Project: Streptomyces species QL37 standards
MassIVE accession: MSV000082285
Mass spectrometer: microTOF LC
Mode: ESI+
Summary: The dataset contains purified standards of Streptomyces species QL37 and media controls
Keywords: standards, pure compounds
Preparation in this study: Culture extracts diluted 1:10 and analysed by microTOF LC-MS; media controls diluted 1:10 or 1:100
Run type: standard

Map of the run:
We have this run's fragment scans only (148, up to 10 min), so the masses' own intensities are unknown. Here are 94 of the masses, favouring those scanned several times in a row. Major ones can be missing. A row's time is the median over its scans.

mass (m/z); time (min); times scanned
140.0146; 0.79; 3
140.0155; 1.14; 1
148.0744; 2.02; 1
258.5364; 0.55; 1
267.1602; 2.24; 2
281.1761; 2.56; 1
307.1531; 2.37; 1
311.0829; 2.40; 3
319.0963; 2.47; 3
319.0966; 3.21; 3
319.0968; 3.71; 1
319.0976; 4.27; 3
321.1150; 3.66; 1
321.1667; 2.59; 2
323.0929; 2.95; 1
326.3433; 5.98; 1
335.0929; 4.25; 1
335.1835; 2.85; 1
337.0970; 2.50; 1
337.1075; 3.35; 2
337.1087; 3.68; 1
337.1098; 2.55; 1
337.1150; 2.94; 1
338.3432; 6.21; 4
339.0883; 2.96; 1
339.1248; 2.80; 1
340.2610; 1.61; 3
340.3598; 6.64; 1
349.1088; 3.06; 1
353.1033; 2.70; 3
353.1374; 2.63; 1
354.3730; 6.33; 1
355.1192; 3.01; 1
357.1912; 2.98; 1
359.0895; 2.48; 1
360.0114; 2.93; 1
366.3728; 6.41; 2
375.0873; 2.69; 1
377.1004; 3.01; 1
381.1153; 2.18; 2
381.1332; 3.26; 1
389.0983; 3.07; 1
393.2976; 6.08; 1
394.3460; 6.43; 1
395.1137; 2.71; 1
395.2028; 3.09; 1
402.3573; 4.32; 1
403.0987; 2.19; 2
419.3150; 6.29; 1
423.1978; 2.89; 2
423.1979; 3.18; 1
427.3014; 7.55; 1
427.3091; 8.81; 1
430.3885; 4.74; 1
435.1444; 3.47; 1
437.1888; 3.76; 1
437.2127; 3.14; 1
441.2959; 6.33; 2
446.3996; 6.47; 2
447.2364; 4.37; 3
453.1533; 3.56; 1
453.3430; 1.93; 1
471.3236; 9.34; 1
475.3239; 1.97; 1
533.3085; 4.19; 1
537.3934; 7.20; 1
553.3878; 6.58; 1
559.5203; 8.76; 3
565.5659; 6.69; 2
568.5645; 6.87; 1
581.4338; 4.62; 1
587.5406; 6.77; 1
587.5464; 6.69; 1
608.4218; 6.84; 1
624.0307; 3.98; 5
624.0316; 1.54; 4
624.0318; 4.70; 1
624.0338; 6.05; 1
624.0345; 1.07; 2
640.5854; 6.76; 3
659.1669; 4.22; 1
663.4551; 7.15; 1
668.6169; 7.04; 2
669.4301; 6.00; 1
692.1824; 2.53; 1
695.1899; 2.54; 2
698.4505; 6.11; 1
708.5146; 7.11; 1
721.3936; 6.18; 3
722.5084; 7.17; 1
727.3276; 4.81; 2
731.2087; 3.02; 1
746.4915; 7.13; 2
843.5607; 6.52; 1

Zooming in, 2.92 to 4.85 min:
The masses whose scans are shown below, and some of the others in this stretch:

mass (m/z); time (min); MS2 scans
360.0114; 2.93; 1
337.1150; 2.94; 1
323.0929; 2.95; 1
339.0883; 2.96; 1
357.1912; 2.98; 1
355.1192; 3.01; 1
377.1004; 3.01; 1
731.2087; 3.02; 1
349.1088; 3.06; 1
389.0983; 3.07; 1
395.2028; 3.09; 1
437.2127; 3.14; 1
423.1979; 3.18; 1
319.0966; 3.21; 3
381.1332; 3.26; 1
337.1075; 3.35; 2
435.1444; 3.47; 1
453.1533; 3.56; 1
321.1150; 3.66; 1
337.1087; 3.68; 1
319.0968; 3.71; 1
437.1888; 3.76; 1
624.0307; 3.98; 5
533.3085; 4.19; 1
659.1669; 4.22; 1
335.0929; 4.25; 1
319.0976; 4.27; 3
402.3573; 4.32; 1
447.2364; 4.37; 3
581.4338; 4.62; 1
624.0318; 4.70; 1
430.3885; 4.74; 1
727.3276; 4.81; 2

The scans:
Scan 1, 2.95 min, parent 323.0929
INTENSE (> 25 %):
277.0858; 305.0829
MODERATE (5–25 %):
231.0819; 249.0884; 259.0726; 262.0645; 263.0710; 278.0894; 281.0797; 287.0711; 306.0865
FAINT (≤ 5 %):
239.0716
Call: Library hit: Tetrangomycin; C19H14O5; [M+H]+; CC1(O)CC(=O)c2c(ccc3c2C(=O)c2cccc(O)c2C3=O)C1.
Assigned peaks: 231.0819 C17H11O+ (loss of C2H4O4) | 239.0716 C15H11O3+ (loss of C4H4O2) | 249.0884 C17H13O2+ (loss of C2H2O3) | 259.0726 C18H11O2+ (loss of CH2O2 + H2O) | 263.0710 C17H11O3+ (loss of C2H4O2) | 277.0858 C18H13O3+ (loss of CH2O2) | 281.0797 C17H13O4+ (loss of C2H2O) | 287.0711 C19H11O3+ (loss of 2 H2O) | 305.0829 C19H13O4+ (loss of H2O)

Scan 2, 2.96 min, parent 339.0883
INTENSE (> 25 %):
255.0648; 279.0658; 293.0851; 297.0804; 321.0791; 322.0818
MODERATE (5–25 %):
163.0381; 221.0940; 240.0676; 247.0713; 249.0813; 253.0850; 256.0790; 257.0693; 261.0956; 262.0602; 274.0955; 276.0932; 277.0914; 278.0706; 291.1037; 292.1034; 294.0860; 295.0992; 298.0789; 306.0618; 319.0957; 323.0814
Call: Mass differences fit C2H4O2 to 279.0658.

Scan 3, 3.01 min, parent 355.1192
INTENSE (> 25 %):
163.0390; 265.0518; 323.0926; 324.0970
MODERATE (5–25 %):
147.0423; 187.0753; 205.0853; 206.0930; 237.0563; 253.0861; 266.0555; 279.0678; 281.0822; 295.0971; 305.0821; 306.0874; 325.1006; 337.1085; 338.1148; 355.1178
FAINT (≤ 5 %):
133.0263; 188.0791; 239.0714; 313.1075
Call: Likely formula C20H18O6 ([M+H]+, ion C20H19O6+).
Assigned peaks: 147.0423 C9H7O2+ | 163.0390 C9H7O3+ | 187.0753 C12H11O2+ | 205.0853 C12H13O3+ | 237.0563 C15H9O3+ | 239.0714 C15H11O3+ | 253.0861 C16H13O3+ | 265.0518 C16H9O4+ (loss of C4H10O2) | 279.0678 C17H11O4+ (loss of C3H8O2) | 281.0822 C17H13O4+ (loss of C3H6O2) | 295.0971 C18H15O4+ (loss of C2H4O2) | 305.0821 C19H13O4+ | 313.1075 C18H17O5+ (loss of C2H2O) | 323.0926 C19H15O5+ (loss of CH4O) | 337.1085 C20H17O5+ (loss of H2O) | 355.1178 precursor

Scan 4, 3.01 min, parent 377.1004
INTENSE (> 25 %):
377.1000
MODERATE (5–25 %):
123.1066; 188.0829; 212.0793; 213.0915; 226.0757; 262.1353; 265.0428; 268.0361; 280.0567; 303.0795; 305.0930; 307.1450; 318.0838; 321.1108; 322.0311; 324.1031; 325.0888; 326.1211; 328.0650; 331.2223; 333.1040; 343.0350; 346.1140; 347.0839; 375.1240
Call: Appears at about the same time as scan 3, and the two masses fit one molecule, C20H18O6, as [M+H]+ there and [M+Na]+ here. So this ion is probably C20H18NaO6+.

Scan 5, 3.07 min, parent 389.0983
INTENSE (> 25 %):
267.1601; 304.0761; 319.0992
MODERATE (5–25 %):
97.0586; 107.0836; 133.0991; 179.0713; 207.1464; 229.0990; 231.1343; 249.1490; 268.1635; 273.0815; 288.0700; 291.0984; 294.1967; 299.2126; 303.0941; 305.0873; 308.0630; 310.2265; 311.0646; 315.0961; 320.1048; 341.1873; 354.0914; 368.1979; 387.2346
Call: Mass differences fit C2H2O3 to 315.0961, C3H2O3 to 303.0941.

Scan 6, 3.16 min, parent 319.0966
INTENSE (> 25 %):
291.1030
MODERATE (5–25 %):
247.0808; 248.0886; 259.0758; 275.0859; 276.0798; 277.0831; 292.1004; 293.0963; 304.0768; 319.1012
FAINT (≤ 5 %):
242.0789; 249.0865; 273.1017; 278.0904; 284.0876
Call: Tentative composition C20H15O4+. This ion alone may not settle the call.
Assigned peaks: 259.0758 C18H11O2+ (loss of C2H4O2) | 291.1030 C19H15O3+ (loss of CO)

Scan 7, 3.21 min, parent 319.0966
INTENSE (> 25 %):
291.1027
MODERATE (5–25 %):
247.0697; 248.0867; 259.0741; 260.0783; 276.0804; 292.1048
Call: Tentative composition C20H15O4+. This ion alone may not settle the call.
Assigned peaks: 259.0741 C18H11O2+ (loss of C2H4O2) | 291.1027 C19H15O3+ (loss of CO)

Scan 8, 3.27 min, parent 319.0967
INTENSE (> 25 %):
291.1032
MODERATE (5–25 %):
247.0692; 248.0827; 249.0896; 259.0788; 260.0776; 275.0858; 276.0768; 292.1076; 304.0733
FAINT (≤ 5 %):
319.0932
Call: Composition C20H15O4+; not identified further.
Assigned peaks: 249.0896 C17H13O2+ (loss of C3H2O2) | 291.1032 C19H15O3+ (loss of CO) | 319.0932 precursor

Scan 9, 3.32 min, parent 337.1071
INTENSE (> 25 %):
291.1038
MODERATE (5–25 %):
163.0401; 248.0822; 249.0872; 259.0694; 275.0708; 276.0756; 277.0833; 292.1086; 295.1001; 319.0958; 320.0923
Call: Likely formula C20H16O5 ([M+H]+, ion C20H17O5+).
Candidates for C20H16O5 [M+H]+, with the chance of each: COc1cccc2c1C(=O)c1ccc3c(c1C2=O)C(=O)CC(C)(O)C3: 21% | other: 79%
Assigned peaks: 163.0401 C9H7O3+ | 275.0708 C18H11O3+ (loss of C2H6O2) | 277.0833 C18H13O3+ (loss of C2H4O2) | 291.1038 C19H15O3+ (loss of CH2O2) | 319.0958 C20H15O4+ (loss of H2O)

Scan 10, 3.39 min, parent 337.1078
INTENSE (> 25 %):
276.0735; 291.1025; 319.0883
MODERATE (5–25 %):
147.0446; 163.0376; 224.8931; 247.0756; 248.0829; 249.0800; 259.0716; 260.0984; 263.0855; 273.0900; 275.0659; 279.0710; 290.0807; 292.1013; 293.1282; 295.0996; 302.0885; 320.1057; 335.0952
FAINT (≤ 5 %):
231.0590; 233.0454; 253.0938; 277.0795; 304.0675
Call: Likely formula C20H16O5 ([M+H]+, ion C20H17O5+).
Candidates for C20H16O5 [M+H]+, with the chance of each: COc1cccc2c1C(=O)c1ccc3c(c1C2=O)C(=O)CC(C)(O)C3: 15% | Fujianmycin B, COc1cccc2c1C(=O)c1ccc3c(c1C2=O)C(=O)CC(C)C3O: 12% | other: 73%
Assigned peaks: 147.0446 C9H7O2+ | 163.0376 C9H7O3+ | 233.0454 C12H9O5+ | 247.0756 C17H11O2+ (loss of C3H6O3) | 273.0900 C19H13O2+ (loss of CH2O2 + H2O) | 291.1025 C19H15O3+ (loss of CH2O2) | 295.0996 C18H15O4+ (loss of C2H2O)

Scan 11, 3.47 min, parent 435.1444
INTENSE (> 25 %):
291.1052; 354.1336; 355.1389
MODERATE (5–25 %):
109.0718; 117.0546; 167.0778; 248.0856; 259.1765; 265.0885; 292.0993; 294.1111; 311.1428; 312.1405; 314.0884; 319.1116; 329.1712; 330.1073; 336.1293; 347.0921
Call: Tentative composition C25H23O7+. This ion alone may not settle the call. Some main peaks are unassigned, so the spectrum may be mixed.

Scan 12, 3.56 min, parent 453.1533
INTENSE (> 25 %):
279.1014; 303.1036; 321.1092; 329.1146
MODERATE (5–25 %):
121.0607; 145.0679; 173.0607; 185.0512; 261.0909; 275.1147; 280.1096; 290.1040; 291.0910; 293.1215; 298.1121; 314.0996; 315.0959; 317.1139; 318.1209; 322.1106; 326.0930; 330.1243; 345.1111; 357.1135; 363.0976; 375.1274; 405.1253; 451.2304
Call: Tentative composition C25H25O8+.
Assigned peaks: 173.0607 C11H9O2+ | 261.0909 C18H13O2+ | 279.1014 C18H15O3+ | 303.1036 C20H15O3+ | 317.1139 C21H17O3+ | 321.1092 C20H17O4+ | 329.1146 C22H17O3+ | 345.1111 C22H17O4+ | 357.1135 C23H17O4+ | 363.0976 C25H15O3+

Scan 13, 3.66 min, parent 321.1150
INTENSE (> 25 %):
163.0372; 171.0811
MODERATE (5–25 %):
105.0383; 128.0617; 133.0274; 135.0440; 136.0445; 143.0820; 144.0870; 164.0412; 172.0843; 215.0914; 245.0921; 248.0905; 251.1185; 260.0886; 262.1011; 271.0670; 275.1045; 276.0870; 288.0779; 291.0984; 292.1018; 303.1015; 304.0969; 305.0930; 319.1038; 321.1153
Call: Tentative composition C20H17O4+.
Candidates for C20H16O4 [M+H]+, with the chance of each: 2-[(6-methoxynaphthalen-2-yl)methyl]-1-benzofuran-6,7-diol, COc1ccc2cc(Cc3cc4ccc(O)c(O)c4o3)ccc2c1: 23% | other: 77%
Assigned peaks: 133.0274 C8H5O2+ | 135.0440 C8H7O2+ | 163.0372 C9H7O3+ | 171.0811 C12H11O+ | 275.1045 C19H15O2+ (loss of CH2O2) | 291.0984 C19H15O3+ (loss of CH2O) | 303.1015 C20H15O3+ (loss of H2O) | 321.1153 precursor

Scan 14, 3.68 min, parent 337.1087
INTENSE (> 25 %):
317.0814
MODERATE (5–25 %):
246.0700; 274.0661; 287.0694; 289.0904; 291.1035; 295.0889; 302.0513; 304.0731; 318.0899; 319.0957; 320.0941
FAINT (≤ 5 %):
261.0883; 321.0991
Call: Likely formula C20H16O5 ([M+H]+, ion C20H17O5+).

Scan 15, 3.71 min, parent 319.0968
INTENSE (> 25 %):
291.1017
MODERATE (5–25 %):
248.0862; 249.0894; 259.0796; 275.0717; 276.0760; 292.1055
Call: Tentative composition C20H15O4+. This ion alone may not settle the call.
Assigned peaks: 275.0717 C18H11O3+ (loss of C2H4O) | 291.1017 C19H15O3+ (loss of CO)

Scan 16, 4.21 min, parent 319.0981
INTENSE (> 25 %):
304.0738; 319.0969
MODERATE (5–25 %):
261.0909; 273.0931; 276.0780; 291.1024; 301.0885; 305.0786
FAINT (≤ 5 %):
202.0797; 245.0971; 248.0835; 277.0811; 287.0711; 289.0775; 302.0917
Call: Composition C20H15O4+; not identified further.
Assigned peaks: 245.0971 C18H13O+ (loss of C2H2O3) | 261.0909 C18H13O2+ (loss of C2H2O2) | 273.0931 C19H13O2+ (loss of CH2O2) | 287.0711 C19H11O3+ (loss of CH4O) | 291.1024 C19H15O3+ (loss of CO) | 301.0885 C20H13O3+ (loss of H2O) | 319.0969 precursor

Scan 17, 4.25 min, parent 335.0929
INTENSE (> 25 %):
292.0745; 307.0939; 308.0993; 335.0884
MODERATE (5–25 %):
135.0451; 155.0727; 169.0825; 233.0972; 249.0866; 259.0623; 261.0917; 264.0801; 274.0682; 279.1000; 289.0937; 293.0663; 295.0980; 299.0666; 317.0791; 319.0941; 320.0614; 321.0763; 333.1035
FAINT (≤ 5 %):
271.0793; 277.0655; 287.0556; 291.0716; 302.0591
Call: Likely formula C20H14O5 ([M+H]+, ion C20H15O5+).
Assigned peaks: 135.0451 C8H7O2+ | 233.0972 C17H13O+ | 259.0623 C14H11O5+ (loss of C6H4) | 261.0917 C18H13O2+ (loss of C2H2O3) | 279.1000 C18H15O3+ (loss of C2O2) | 307.0939 C19H15O4+ (loss of CO) | 317.0791 C20H13O4+ (loss of H2O) | 321.0763 C19H13O5+ (loss of CH2) | 335.0884 precursor

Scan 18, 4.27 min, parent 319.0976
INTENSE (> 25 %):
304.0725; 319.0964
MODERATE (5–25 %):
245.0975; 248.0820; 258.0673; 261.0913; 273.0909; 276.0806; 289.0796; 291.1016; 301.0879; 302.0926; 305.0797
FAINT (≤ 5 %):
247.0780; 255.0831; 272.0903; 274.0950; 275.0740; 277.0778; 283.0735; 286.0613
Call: Likely formula C20H14O4 ([M+H]+, ion C20H15O4+).
Assigned peaks: 245.0975 C18H13O+ (loss of C2H2O3) | 247.0780 C17H11O2+ (loss of C3H4O2) | 255.0831 C19H11O+ (loss of CH2O2 + H2O) | 261.0913 C18H13O2+ (loss of C2H2O2) | 273.0909 C19H13O2+ (loss of CH2O2) | 283.0735 C20H11O2+ (loss of 2 H2O) | 291.1016 C19H15O3+ (loss of CO) | 301.0879 C20H13O3+ (loss of H2O) | 305.0797 C19H13O4+ (loss of CH2) | 319.0964 precursor

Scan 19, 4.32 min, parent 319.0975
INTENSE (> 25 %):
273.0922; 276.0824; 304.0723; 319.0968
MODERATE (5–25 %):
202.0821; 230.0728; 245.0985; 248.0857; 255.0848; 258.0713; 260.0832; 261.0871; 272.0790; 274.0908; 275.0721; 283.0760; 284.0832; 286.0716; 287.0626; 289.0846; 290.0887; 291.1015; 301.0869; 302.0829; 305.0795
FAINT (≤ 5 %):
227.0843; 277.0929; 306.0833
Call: Likely formula C20H14O4 ([M+H]+, ion C20H15O4+).
Assigned peaks: 227.0843 C18H11+ (loss of C2H4O4) | 245.0985 C18H13O+ (loss of C2H2O3) | 273.0922 C19H13O2+ (loss of CH2O2) | 275.0721 C18H11O3+ (loss of C2H4O) | 283.0760 C20H11O2+ (loss of 2 H2O) | 289.0846 C19H13O3+ (loss of CH2O) | 291.1015 C19H15O3+ (loss of CO) | 301.0869 C20H13O3+ (loss of H2O) | 305.0795 C19H13O4+ (loss of CH2) | 319.0968 precursor

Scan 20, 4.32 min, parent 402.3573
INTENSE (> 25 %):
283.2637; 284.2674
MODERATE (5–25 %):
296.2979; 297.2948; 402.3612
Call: [M]+ of C23H48NO4; a weak lead is 2-hexadecanoyloxyethyl-bis(2-hydroxyethyl)-methylazanium, CCCCCCCCCCCCCCCC(=O)OCC[N+](C)(CCO)CCO or something close to it.
Assigned peaks: 283.2637 C18H35O2+ | 296.2979 C19H38NO+ | 402.3612 precursor

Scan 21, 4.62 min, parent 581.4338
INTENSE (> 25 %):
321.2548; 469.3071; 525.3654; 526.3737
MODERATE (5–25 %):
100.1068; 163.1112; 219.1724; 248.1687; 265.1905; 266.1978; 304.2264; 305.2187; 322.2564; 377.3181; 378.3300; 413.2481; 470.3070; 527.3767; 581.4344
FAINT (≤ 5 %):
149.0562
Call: Tentatively CC(C)(C)c1cc(CCC(=O)NCCCCCCNC(=O)CCc2cc(C(C)(C)C)c(O)c(C(C)(C)C)c2)ccc1O (C36H56N2O4, [M+H]+).
Candidates for C36H56N2O4 [M+H]+, with the chance of each: CC(C)(C)c1cc(CCC(=O)NCCCCCCNC(=O)CCc2cc(C(C)(C)C)c(O)c(C(C)(C)C)c2)ccc1O: 69% | other: 31%
Assigned peaks: 149.0562 C4H9N2O4+ | 163.1112 C11H15O+ | 265.1905 C15H25N2O2+ | 304.2264 C19H30NO2+ | 305.2187 C18H29N2O2+ | 413.2481 C24H33N2O4+ | 469.3071 C28H41N2O4+ | 525.3654 C32H49N2O4+ (loss of C4H8) | 581.4344 precursor

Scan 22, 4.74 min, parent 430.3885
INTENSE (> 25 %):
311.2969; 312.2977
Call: [M]+ of C25H52NO4; a weak lead is bis(2-hydroxyethyl)-methyl-(2-octadecanoyloxyethyl)azanium, CCCCCCCCCCCCCCCCCC(=O)OCC[N+](C)(CCO)CCO or something close to it.
Assigned peaks: 311.2969 C20H39O2+

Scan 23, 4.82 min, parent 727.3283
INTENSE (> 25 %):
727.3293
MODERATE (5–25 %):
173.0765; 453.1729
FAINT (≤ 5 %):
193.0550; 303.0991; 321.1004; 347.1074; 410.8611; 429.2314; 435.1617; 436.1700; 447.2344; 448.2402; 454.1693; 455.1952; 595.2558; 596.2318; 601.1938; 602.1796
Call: Unassigned.

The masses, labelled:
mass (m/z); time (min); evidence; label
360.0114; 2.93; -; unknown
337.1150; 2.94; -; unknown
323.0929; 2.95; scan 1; putatively Tetrangomycin, C19H14O5 [M+H]+
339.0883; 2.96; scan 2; unknown
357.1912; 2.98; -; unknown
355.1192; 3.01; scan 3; probably C20H18O6 [M+H]+
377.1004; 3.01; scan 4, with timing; probably [M+Na]+ of the molecule that gives 355.1192 (C20H18O6)
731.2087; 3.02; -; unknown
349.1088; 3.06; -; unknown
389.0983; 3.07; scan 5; unknown
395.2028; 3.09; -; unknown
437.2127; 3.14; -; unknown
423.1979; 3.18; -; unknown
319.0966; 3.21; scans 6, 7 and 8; tentatively C20H15O4+
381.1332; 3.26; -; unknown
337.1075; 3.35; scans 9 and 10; probably C20H16O5 [M+H]+
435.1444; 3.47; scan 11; tentatively C25H23O7+ (the spectrum may be mixed)
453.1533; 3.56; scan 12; tentatively C25H25O8+
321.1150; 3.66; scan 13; tentatively C20H17O4+
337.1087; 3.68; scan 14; probably C20H16O5 [M+H]+
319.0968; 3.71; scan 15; tentatively C20H15O4+
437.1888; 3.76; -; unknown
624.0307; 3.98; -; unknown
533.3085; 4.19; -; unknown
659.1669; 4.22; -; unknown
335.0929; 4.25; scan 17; probably C20H14O5 [M+H]+
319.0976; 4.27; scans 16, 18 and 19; probably C20H14O4 [M+H]+
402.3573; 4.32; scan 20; tentatively 2-hexadecanoyloxyethyl-bis(2-hydroxyethyl)-methylazanium or an isomer, C23H48NO4 [M]+, usually a lab contaminant
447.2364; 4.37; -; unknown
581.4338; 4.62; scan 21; tentatively CC(C)(C)c1cc(CCC(=O)NCCCCCCNC(=O)CCc2cc(C(C)(C)C)c(O)c(C(C)(C)C)c2)ccc1O, C36H56N2O4 [M+H]+, usually a lab contaminant
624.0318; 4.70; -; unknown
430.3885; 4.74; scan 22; tentatively bis(2-hydroxyethyl)-methyl-(2-octadecanoyloxyethyl)azanium or an isomer, C25H52NO4 [M]+, usually a lab contaminant
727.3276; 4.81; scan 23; unknown

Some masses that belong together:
- At 3.01 min, 2 masses probably come from one molecule, C20H18O6: 355.1192 [M+H]+ and 377.1004 [M+Na]+.